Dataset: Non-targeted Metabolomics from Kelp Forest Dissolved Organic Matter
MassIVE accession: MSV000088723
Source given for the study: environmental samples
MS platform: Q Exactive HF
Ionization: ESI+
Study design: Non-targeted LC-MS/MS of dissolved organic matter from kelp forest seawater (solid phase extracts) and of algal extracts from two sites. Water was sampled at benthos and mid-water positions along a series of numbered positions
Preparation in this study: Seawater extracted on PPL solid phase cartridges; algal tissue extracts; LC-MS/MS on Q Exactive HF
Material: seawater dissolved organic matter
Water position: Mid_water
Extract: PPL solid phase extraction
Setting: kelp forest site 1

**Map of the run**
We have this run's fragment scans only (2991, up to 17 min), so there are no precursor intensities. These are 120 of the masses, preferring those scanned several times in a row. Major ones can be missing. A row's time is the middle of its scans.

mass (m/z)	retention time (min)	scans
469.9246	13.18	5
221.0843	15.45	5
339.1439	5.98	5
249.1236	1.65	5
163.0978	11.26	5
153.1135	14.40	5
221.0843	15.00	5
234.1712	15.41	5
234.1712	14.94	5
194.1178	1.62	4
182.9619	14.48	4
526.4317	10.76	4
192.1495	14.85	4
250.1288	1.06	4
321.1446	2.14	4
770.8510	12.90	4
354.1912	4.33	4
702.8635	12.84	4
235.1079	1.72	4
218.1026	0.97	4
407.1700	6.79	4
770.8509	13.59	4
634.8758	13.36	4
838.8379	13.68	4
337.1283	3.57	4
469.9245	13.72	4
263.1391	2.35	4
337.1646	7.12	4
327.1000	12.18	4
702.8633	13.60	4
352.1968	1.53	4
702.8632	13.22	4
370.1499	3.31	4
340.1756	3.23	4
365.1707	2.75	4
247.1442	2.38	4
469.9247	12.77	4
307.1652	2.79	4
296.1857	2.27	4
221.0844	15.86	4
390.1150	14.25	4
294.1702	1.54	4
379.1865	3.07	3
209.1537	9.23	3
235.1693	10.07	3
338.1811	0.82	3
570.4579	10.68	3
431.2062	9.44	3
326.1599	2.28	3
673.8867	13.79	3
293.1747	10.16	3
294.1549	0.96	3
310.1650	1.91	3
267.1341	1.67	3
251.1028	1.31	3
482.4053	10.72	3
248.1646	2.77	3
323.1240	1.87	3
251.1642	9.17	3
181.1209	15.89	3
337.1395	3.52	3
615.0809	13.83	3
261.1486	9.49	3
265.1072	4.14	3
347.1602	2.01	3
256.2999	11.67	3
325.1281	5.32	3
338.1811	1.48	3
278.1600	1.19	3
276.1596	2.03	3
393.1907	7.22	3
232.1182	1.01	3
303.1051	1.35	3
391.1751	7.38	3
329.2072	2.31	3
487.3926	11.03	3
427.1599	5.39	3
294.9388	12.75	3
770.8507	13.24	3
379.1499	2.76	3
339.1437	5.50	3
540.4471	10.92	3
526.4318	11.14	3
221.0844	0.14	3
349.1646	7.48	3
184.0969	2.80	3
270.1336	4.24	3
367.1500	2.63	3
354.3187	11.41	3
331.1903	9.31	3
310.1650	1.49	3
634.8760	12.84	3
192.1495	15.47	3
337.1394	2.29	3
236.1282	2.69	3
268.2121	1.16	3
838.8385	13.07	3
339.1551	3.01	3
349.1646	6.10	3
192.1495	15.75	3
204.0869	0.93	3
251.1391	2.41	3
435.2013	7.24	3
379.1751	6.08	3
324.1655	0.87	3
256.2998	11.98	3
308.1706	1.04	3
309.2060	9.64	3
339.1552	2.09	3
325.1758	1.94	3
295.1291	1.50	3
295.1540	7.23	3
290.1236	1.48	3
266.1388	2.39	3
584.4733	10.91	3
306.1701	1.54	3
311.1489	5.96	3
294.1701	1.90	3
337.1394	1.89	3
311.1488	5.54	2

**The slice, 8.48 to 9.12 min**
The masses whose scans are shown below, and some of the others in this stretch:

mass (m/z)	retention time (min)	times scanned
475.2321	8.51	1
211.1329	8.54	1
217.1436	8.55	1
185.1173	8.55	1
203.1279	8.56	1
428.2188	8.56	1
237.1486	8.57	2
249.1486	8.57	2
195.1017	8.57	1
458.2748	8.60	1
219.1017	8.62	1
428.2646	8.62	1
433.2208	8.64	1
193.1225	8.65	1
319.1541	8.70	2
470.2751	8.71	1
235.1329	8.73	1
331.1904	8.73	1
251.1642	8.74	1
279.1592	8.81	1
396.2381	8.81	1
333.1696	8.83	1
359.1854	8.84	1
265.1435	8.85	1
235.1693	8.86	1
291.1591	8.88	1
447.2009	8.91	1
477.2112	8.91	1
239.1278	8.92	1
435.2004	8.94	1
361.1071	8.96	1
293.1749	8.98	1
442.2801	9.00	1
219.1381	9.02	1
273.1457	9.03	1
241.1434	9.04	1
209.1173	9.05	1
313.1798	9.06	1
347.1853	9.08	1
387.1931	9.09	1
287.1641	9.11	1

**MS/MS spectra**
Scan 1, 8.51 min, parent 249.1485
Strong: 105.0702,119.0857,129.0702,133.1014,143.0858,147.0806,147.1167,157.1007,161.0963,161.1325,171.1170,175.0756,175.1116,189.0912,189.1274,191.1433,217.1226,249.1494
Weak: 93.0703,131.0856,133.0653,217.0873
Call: The ion is C15H21O3+. Estimated probability 1.00.
Annotated peaks:
- m/z 249.1494 precursor
- m/z 217.1226 C14H17O2+ loss of CH4O
- m/z 191.1433 C13H19O+ loss of C2H2O2
- m/z 189.1274 C13H17O+ loss of C2H4O2
- m/z 189.0912 C12H13O2+ loss of C3H8O
- m/z 175.1116 C12H15O+ loss of C3H6O2
- m/z 175.0756 C11H11O2+ loss of C4H10O
- m/z 171.1170 C13H15+ loss of C2H6O3
- m/z 161.1325 C12H17+ loss of C3H4O3
- m/z 161.0963 C11H13O+ loss of C4H8O2
- m/z 157.1007 C12H13+ loss of C3H8O3
- m/z 147.1167 C11H15+
- m/z 147.0806 C10H11O+
- m/z 143.0858 C11H11+
- m/z 133.1014 C10H13+
- m/z 133.0653 C9H9O+
- m/z 131.0856 C10H11+
- m/z 129.0702 C10H9+
- m/z 119.0857 C9H11+
- m/z 105.0702 C8H9+
- m/z 93.0703 C7H9+

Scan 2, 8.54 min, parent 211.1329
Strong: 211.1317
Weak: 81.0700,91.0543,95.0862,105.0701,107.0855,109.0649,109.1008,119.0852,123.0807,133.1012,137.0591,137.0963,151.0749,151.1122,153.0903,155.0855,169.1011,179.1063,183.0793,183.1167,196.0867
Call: Neutral losses: CH4O to 179.1063, C2H4O2 to 151.1122. Fragments with one fitting formula: 151.1122 C10H15O+, 137.0963 C9H13O+, 133.1012 C10H13+, 123.0807 C8H11O+, 109.0649 C7H9O+, 107.0855 C8H11+, 105.0701 C8H9+, 95.0862 C7H11+, 91.0543 C7H7+, 81.0700 C6H9+.

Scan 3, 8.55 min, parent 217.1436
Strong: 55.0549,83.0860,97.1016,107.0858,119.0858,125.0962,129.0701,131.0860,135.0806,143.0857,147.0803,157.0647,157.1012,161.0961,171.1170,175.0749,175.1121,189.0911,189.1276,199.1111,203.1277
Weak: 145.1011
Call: Ion C11H21O4+, likely [M+H]+ of C11H20O4; structure open. Estimated probability 0.75.
Annotated peaks:
- m/z 203.1277 C10H19O4+ loss of CH2
- m/z 147.0803 C10H11O+
- m/z 145.1011 C11H13+
- m/z 135.0806 C9H11O+
- m/z 131.0860 C10H11+
- m/z 129.0701 C10H9+
- m/z 125.0962 C8H13O+ loss of C3H8O3
- m/z 119.0858 C9H11+
- m/z 107.0858 C8H11+
- m/z 97.1016 C7H13+
- m/z 83.0860 C6H11+
- m/z 55.0549 C4H7+
Possible structures for C11H20O4 [M+H]+ (probability):
- Dimethyl azelate, COC(=O)CCCCCCCC(=O)OC 17%
- 10-Methoxy-10-oxodecanoic acid, COC(=O)CCCCCCCCC(=O)O 5%
- Undecanedioic acid, O=C(O)CCCCCCCCCC(=O)O 5%
- none of these 73%

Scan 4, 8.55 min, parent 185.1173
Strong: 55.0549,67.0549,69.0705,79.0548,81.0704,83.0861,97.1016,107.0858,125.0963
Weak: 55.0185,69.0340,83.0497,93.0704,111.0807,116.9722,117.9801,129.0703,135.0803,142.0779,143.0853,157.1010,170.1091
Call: The ion is C10H17O3+. Estimated probability 1.00.
Annotated peaks:
- m/z 135.0803 C9H11O+
- m/z 125.0963 C8H13O+ loss of C2H4O2
- m/z 111.0807 C7H11O+ loss of C3H6O2
- m/z 107.0858 C8H11+ loss of C2H6O3
- m/z 97.1016 C7H13+ loss of C3H4O3
- m/z 93.0704 C7H9+ loss of C3H8O3
- m/z 83.0861 C6H11+
- m/z 83.0497 C5H7O+
- m/z 81.0704 C6H9+
- m/z 79.0548 C6H7+
- m/z 69.0705 C5H9+
- m/z 69.0340 C4H5O+
- m/z 67.0549 C5H7+
- m/z 55.0549 C4H7+
- m/z 55.0185 C3H3O+
Possible structures for C10H18O4 [M+H-H2O]+ (probability):
- COC(=O)CCCCCCCC(=O)O 22%
- Sebacic acid, O=C(O)CCCCCCCCC(=O)O 4%
- none of these 74%

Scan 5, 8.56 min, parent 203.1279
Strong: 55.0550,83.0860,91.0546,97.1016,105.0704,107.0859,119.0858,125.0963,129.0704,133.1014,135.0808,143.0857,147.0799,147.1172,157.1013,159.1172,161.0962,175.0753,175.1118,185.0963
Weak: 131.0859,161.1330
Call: Ion C10H19O4+, likely [M+H]+ of C10H18O4; structure open. Estimated probability 0.96.
Annotated peaks:
- m/z 135.0808 C9H11O+
- m/z 131.0859 C10H11+
- m/z 125.0963 C8H13O+ loss of C2H6O3
- m/z 119.0858 C9H11+
- m/z 107.0859 C8H11+
- m/z 105.0704 C8H9+
- m/z 97.1016 C7H13+
- m/z 91.0546 C7H7+
- m/z 83.0860 C6H11+
- m/z 55.0550 C4H7+
Possible structures for C10H18O4 [M+H]+ (probability):
- COC(=O)CCCCCCCC(=O)O 9%
- Sebacic acid, O=C(O)CCCCCCCCC(=O)O 9%
- none of these 82%

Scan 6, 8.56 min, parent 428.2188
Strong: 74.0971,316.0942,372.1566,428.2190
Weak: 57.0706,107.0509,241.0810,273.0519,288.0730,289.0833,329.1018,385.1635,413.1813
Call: Neutral losses: C4H8 to 372.1566. Fragments with one fitting formula: 74.0971 C4H12N+. Ranked ion formulas (unconfirmed): C23H30N3O5+, score 0.15.

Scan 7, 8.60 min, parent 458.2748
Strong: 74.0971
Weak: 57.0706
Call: Fragments with one fitting formula: 74.0971 C4H12N+, 57.0706 C4H9+. Ranked ion formulas (unconfirmed): C23H40NO8+, score 0.85.

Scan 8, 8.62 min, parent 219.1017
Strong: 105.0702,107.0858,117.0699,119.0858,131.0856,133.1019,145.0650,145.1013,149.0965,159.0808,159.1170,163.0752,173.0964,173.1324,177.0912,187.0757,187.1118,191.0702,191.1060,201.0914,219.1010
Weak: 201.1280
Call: The ion is C13H15O3+. Estimated probability 1.00.
Annotated peaks:
- m/z 219.1010 precursor
- m/z 201.0914 C13H13O2+ loss of H2O
- m/z 191.0702 C11H11O3+ loss of C2H4
- m/z 187.0757 C12H11O2+ loss of CH4O
- m/z 177.0912 C11H13O2+ loss of C2H2O
- m/z 173.0964 C12H13O+ loss of CH2O2
- m/z 163.0752 C10H11O2+ loss of C3H4O
- m/z 159.0808 C11H11O+ loss of C2H4O2
- m/z 149.0965 C10H13O+ loss of C3H2O2
- m/z 145.1013 C11H13+ loss of C2H2O3
- m/z 145.0650 C10H9O+ loss of C3H6O2
- m/z 133.1019 C10H13+ loss of C3H2O3
- m/z 131.0856 C10H11+ loss of C3H4O3
- m/z 119.0858 C9H11+
- m/z 117.0699 C9H9+
- m/z 107.0858 C8H11+
- m/z 105.0702 C8H9+

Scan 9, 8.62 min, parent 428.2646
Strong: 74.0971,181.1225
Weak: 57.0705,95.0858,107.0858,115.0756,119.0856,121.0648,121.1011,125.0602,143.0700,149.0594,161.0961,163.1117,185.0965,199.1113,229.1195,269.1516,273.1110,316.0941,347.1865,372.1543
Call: Tentative composition C22H38NO7+. Another ion of the same compound would help confirm this. Estimated probability 0.68.
Annotated peaks:
- m/z 181.1225 C11H17O2+
- m/z 163.1117 C11H15O+
- m/z 143.0700 C7H11O3+
- m/z 125.0602 C7H9O2+
- m/z 121.1011 C9H13+
- m/z 119.0856 C9H11+
- m/z 57.0705 C4H9+

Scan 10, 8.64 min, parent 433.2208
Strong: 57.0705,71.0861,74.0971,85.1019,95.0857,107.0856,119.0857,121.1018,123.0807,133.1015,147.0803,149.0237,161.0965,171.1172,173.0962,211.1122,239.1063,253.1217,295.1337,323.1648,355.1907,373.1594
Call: Fragments with one fitting formula: 173.0962 C12H13O+, 171.1172 C13H15+, 133.1015 C10H13+, 123.0807 C8H11O+, 121.1018 C9H13+, 119.0857 C9H11+, 107.0856 C8H11+, 95.0857 C7H11+, 85.1019 C6H13+, 74.0971 C4H12N+, 71.0861 C5H11+, 57.0705 C4H9+.

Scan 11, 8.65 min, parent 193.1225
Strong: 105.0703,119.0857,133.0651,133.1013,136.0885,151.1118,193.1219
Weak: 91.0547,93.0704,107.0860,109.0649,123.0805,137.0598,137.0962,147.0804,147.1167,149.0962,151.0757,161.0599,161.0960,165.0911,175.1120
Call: The ion is C12H17O2+. Estimated probability 1.00.
Annotated peaks:
- m/z 193.1219 precursor
- m/z 175.1120 C12H15O+ loss of H2O
- m/z 165.0911 C10H13O2+ loss of C2H4
- m/z 161.0960 C11H13O+ loss of CH4O
- m/z 151.1118 C10H15O+ loss of C2H2O
- m/z 151.0757 C9H11O2+ loss of C3H6
- m/z 149.0962 C10H13O+ loss of C2H4O
- m/z 147.1167 C11H15+ loss of CH2O2
- m/z 147.0804 C10H11O+ loss of C2H6O
- m/z 137.0962 C9H13O+ loss of C3H4O
- m/z 137.0598 C8H9O2+ loss of C4H8
- m/z 136.0885 C9H12O+•
- m/z 133.1013 C10H13+ loss of C2H4O2
- m/z 133.0651 C9H9O+ loss of C3H8O
- m/z 123.0805 C8H11O+ loss of C4H6O
- m/z 119.0857 C9H11+ loss of C3H6O2
- m/z 109.0649 C7H9O+ loss of C5H8O
- m/z 107.0860 C8H11+ loss of C4H6O2
- m/z 105.0703 C8H9+ loss of C4H8O2
- m/z 93.0704 C7H9+
- m/z 91.0547 C7H7+

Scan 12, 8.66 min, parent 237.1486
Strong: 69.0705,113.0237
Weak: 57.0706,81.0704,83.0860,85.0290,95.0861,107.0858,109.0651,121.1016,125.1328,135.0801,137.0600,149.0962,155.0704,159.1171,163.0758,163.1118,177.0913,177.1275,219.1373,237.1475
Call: The ion is C14H21O3+. Estimated probability 1.00.
Annotated peaks:
- m/z 237.1475 precursor
- m/z 177.1275 C12H17O+ loss of C2H4O2
- m/z 177.0913 C11H13O2+ loss of C3H8O
- m/z 159.1171 C12H15+ loss of C2H6O3
- m/z 155.0704 C8H11O3+ loss of C6H10
- m/z 149.0962 C10H13O+ loss of C4H8O2
- m/z 137.0600 C8H9O2+
- m/z 135.0801 C9H11O+
- m/z 125.1328 C9H17+
- m/z 121.1016 C9H13+
- m/z 113.0237 C5H5O3+
- m/z 109.0651 C7H9O+
- m/z 107.0858 C8H11+
- m/z 95.0861 C7H11+
- m/z 85.0290 C4H5O2+
- m/z 83.0860 C6H11+
- m/z 69.0705 C5H9+
- m/z 57.0706 C4H9+

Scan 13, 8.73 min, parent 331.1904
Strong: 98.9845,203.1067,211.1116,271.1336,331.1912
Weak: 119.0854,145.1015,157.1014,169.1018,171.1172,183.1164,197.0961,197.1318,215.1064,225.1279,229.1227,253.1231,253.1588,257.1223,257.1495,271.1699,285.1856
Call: The ion is C20H27O4+. Estimated probability 1.00.
Annotated peaks:
- m/z 331.1912 precursor
- m/z 285.1856 C19H25O2+ loss of CH2O2
- m/z 271.1699 C18H23O2+ loss of C2H4O2
- m/z 271.1336 C17H19O3+ loss of C3H8O
- m/z 253.1588 C18H21O+ loss of C2H6O3
- m/z 253.1231 C17H17O2+
- m/z 229.1227 C15H17O2+
- m/z 225.1279 C16H17O+
- m/z 215.1064 C14H15O2+
- m/z 211.1116 C15H15O+
- m/z 203.1067 C13H15O2+
- m/z 197.0961 C14H13O+
- m/z 183.1164 C14H15+
- m/z 171.1172 C13H15+
- m/z 169.1018 C13H13+
- m/z 157.1014 C12H13+
- m/z 145.1015 C11H13+
- m/z 119.0854 C9H11+

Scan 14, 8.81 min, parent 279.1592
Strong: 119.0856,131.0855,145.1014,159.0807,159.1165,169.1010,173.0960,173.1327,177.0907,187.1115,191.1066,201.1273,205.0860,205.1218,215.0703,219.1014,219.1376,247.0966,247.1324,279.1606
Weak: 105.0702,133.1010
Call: The ion is C16H23O4+. Estimated probability 1.00.
Annotated peaks:
- m/z 279.1606 precursor
- m/z 219.1376 C14H19O2+ loss of C2H4O2
- m/z 219.1014 C13H15O3+ loss of C3H8O
- m/z 205.0860 C12H13O3+ loss of C4H10O
- m/z 201.1273 C14H17O+ loss of C2H6O3
- m/z 191.1066 C12H15O2+ loss of C4H8O2
- m/z 187.1115 C13H15O+ loss of C3H8O3
- m/z 177.0907 C11H13O2+
- m/z 173.1327 C13H17+
- m/z 173.0960 C12H13O+
- m/z 169.1010 C13H13+
- m/z 159.1165 C12H15+
- m/z 159.0807 C11H11O+
- m/z 145.1014 C11H13+
- m/z 133.1010 C10H13+
- m/z 131.0855 C10H11+
- m/z 119.0856 C9H11+
- m/z 105.0702 C8H9+

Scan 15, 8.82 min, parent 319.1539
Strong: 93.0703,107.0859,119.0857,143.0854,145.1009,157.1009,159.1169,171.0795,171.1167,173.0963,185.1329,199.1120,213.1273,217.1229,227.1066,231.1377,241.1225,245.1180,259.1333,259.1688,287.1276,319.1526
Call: Neutral losses: CH4O to 287.1276, C2H4O2 to 259.1333, C6H10O4 to 173.0963, C6H10O5 to 157.1009. Fragments with one fitting formula: 159.1169 C12H15+, 143.0854 C11H11+, 119.0857 C9H11+, 107.0859 C8H11+, 93.0703 C7H9+.

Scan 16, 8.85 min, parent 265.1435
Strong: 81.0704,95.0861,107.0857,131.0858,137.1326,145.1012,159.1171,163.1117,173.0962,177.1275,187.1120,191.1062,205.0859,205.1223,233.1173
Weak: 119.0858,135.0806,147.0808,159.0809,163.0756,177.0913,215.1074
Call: The ion is C15H21O4+. Estimated probability 1.00.
Annotated peaks:
- m/z 233.1173 C14H17O3+ loss of CH4O
- m/z 215.1074 C14H15O2+
- m/z 205.1223 C13H17O2+ loss of C2H4O2
- m/z 205.0859 C12H13O3+ loss of C3H8O
- m/z 191.1062 C12H15O2+ loss of C3H6O2
- m/z 187.1120 C13H15O+ loss of C2H6O3
- m/z 177.1275 C12H17O+ loss of C3H4O3
- m/z 177.0913 C11H13O2+ loss of C4H8O2
- m/z 173.0962 C12H13O+ loss of C3H8O3
- m/z 163.1117 C11H15O+
- m/z 163.0756 C10H11O2+
- m/z 159.1171 C12H15+
- m/z 159.0809 C11H11O+
- m/z 147.0808 C10H11O+
- m/z 145.1012 C11H13+
- m/z 137.1326 C10H17+
- m/z 135.0806 C9H11O+
- m/z 131.0858 C10H11+
- m/z 119.0858 C9H11+
- m/z 107.0857 C8H11+
- m/z 95.0861 C7H11+
- m/z 81.0704 C6H9+

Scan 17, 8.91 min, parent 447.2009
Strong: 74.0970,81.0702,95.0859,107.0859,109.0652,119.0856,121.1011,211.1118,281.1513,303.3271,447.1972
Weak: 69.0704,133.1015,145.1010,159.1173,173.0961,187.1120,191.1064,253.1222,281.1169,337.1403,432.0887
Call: Fragments with one fitting formula: 173.0961 C12H13O+, 159.1173 C12H15+, 133.1015 C10H13+, 121.1011 C9H13+, 119.0856 C9H11+, 109.0652 C7H9O+, 107.0859 C8H11+, 95.0859 C7H11+, 81.0702 C6H9+, 74.0970 C4H12N+, 69.0704 C5H9+.

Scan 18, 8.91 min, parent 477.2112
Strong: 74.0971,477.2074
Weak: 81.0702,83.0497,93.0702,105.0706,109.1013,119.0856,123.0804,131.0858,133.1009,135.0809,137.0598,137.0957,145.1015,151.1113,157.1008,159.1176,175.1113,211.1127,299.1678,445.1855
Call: Neutral losses: CH4O to 445.1855. Fragments with one fitting formula: 159.1176 C12H15+, 145.1015 C11H13+, 135.0809 C9H11O+, 131.0858 C10H11+, 123.0804 C8H11O+, 119.0856 C9H11+, 109.1013 C8H13+, 105.0706 C8H9+, 93.0702 C7H9+, 83.0497 C5H7O+, 81.0702 C6H9+, 74.0971 C4H12N+.

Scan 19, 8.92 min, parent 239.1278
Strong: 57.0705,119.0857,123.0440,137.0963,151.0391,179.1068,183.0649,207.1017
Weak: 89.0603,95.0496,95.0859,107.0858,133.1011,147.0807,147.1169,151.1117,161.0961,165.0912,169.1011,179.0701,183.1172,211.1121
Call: Ion C13H19O4+, likely [M+H]+ of C13H18O4; structure open. Estimated probability 0.86.
Annotated peaks:
- m/z 207.1017 C12H15O3+ loss of CH4O
- m/z 183.0649 C9H11O4+ loss of C4H8
- m/z 179.1068 C11H15O2+ loss of C2H4O2
- m/z 179.0701 C10H11O3+ loss of C3H8O
- m/z 165.0912 C10H13O2+ loss of C3H6O2
- m/z 161.0961 C11H13O+ loss of C2H6O3
- m/z 151.1117 C10H15O+ loss of C3H4O3
- m/z 151.0391 C8H7O3+ loss of C5H12O
- m/z 147.1169 C11H15+ loss of C2H4O4
- m/z 147.0807 C10H11O+ loss of C3H8O3
- m/z 137.0963 C9H13O+
- m/z 133.1011 C10H13+
- m/z 123.0440 C7H7O2+
- m/z 119.0857 C9H11+
- m/z 107.0858 C8H11+
- m/z 95.0859 C7H11+
- m/z 95.0496 C6H7O+
- m/z 89.0603 C4H9O2+
- m/z 57.0705 C4H9+

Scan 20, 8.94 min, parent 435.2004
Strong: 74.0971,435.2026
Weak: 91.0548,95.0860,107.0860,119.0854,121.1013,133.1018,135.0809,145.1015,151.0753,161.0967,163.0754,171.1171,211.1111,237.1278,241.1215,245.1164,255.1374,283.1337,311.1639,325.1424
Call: Ion C23H31O8+, likely [M+H]+ of C23H30O8; structure open. A better scan would help confirm this. Estimated probability 0.71.
Annotated peaks:
- m/z 435.2026 precursor
- m/z 283.1337 C18H19O3+
- m/z 237.1278 C17H17O+
- m/z 171.1171 C13H15+
- m/z 163.0754 C10H11O2+
- m/z 161.0967 C11H13O+
- m/z 151.0753 C9H11O2+
- m/z 145.1015 C11H13+
- m/z 135.0809 C9H11O+
- m/z 133.1018 C10H13+
- m/z 121.1013 C9H13+
- m/z 119.0854 C9H11+
- m/z 107.0860 C8H11+
- m/z 95.0860 C7H11+
- m/z 91.0548 C7H7+

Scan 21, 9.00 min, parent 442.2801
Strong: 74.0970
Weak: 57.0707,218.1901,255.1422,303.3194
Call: Tentative composition C23H40NO7+. Estimated probability 0.83.
Annotated peaks:
- m/z 218.1901 C15H24N+
- m/z 74.0970 C4H12N+
- m/z 57.0707 C4H9+

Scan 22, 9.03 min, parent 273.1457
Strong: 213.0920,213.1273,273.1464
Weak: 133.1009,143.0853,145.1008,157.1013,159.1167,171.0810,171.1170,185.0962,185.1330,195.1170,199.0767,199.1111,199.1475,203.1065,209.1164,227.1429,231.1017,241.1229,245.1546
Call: Tentative composition C15H22NaO3+. Estimated probability 0.52.
Annotated peaks:
- m/z 273.1464 precursor
- m/z 213.1273 C15H17O+
- m/z 209.1164 C10H18NaO3+ loss of C5H4
- m/z 203.1065 C13H15O2+
- m/z 195.1170 C15H15+
- m/z 185.1330 C14H17+
- m/z 185.0962 C13H13O+
- m/z 171.1170 C13H15+
- m/z 171.0810 C12H11O+
- m/z 159.1167 C12H15+
- m/z 157.1013 C12H13+
- m/z 145.1008 C11H13+
- m/z 143.0853 C11H11+
- m/z 133.1009 C10H13+

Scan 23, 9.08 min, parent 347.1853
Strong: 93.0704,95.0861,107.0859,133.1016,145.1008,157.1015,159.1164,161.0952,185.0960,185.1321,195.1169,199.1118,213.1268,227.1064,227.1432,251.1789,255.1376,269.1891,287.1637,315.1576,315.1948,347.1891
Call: The ion is C20H27O5+. A better scan would help confirm this. Estimated probability 0.98.
Annotated peaks:
- m/z 347.1891 precursor
- m/z 227.1432 C16H19O+
- m/z 227.1064 C15H15O2+
- m/z 199.1118 C14H15O+
- m/z 195.1169 C15H15+
- m/z 185.1321 C14H17+
- m/z 185.0960 C13H13O+
- m/z 159.1164 C12H15+
- m/z 157.1015 C12H13+
- m/z 145.1008 C11H13+
- m/z 133.1016 C10H13+
- m/z 107.0859 C8H11+
- m/z 95.0861 C7H11+
- m/z 93.0704 C7H9+

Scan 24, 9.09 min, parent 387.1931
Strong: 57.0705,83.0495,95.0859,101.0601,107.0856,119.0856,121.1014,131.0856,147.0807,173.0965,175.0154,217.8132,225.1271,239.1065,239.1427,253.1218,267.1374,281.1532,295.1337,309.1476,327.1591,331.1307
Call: Tentative composition C21H27N2O5+. A better scan would help confirm this. Estimated probability 0.66.
Annotated peaks:
- m/z 331.1307 C17H19N2O5+ loss of C4H8
- m/z 327.1591 C20H23O4+ loss of CH4N2O
- m/z 295.1337 C19H19O3+ loss of C2H8N2O2
- m/z 239.1427 C17H19O+
- m/z 239.1065 C16H15O2+
- m/z 225.1271 C16H17O+
- m/z 173.0965 C12H13O+
- m/z 147.0807 C10H11O+
- m/z 131.0856 C10H11+
- m/z 121.1014 C9H13+
- m/z 119.0856 C9H11+
- m/z 107.0856 C8H11+
- m/z 101.0601 C5H9O2+
- m/z 95.0859 C7H11+
- m/z 83.0495 C5H7O+
- m/z 57.0705 C4H9+

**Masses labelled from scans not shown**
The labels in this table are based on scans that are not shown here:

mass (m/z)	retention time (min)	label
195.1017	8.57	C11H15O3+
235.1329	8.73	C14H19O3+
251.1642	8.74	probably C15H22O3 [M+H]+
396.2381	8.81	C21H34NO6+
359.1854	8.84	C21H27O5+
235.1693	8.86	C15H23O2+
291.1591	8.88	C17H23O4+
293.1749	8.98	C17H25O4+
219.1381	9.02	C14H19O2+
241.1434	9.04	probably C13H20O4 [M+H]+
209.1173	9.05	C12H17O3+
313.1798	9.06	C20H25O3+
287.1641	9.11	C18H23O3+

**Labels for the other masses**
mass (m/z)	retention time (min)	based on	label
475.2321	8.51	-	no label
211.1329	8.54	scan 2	no label
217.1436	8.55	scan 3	probably C11H20O4 [M+H]+
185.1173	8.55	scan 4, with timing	probably [M+H-H2O]+ of the molecule that gives 203.1279 (C10H18O4)
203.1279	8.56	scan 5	probably C10H18O4 [M+H]+
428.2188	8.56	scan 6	no label
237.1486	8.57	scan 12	C14H21O3+
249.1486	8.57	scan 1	C15H21O3+
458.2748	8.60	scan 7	no label
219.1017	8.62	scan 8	C13H15O3+
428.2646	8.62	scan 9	tentatively C22H38NO7+
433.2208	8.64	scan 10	no label
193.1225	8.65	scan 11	C12H17O2+
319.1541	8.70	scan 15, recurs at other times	no label (perhaps background, or a peak's tail)
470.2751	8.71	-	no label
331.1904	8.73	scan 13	C20H27O4+
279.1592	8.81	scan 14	C16H23O4+
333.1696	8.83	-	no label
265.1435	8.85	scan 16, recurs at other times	C15H21O4+ (perhaps background, or a peak's tail)
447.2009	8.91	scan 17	no label
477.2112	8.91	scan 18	no label
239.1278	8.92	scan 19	probably C13H18O4 [M+H]+
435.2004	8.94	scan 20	probably C23H30O8 [M+H]+
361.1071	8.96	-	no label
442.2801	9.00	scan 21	tentatively C23H40NO7+
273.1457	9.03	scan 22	tentatively C15H22NaO3+
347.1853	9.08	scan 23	probably C20H27O5+
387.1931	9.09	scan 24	tentatively C21H27N2O5+

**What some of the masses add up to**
- At 8.56 min, 2 masses probably come from one molecule, C10H18O4: 203.1279 [M+H]+ and 185.1173 [M+H-H2O]+.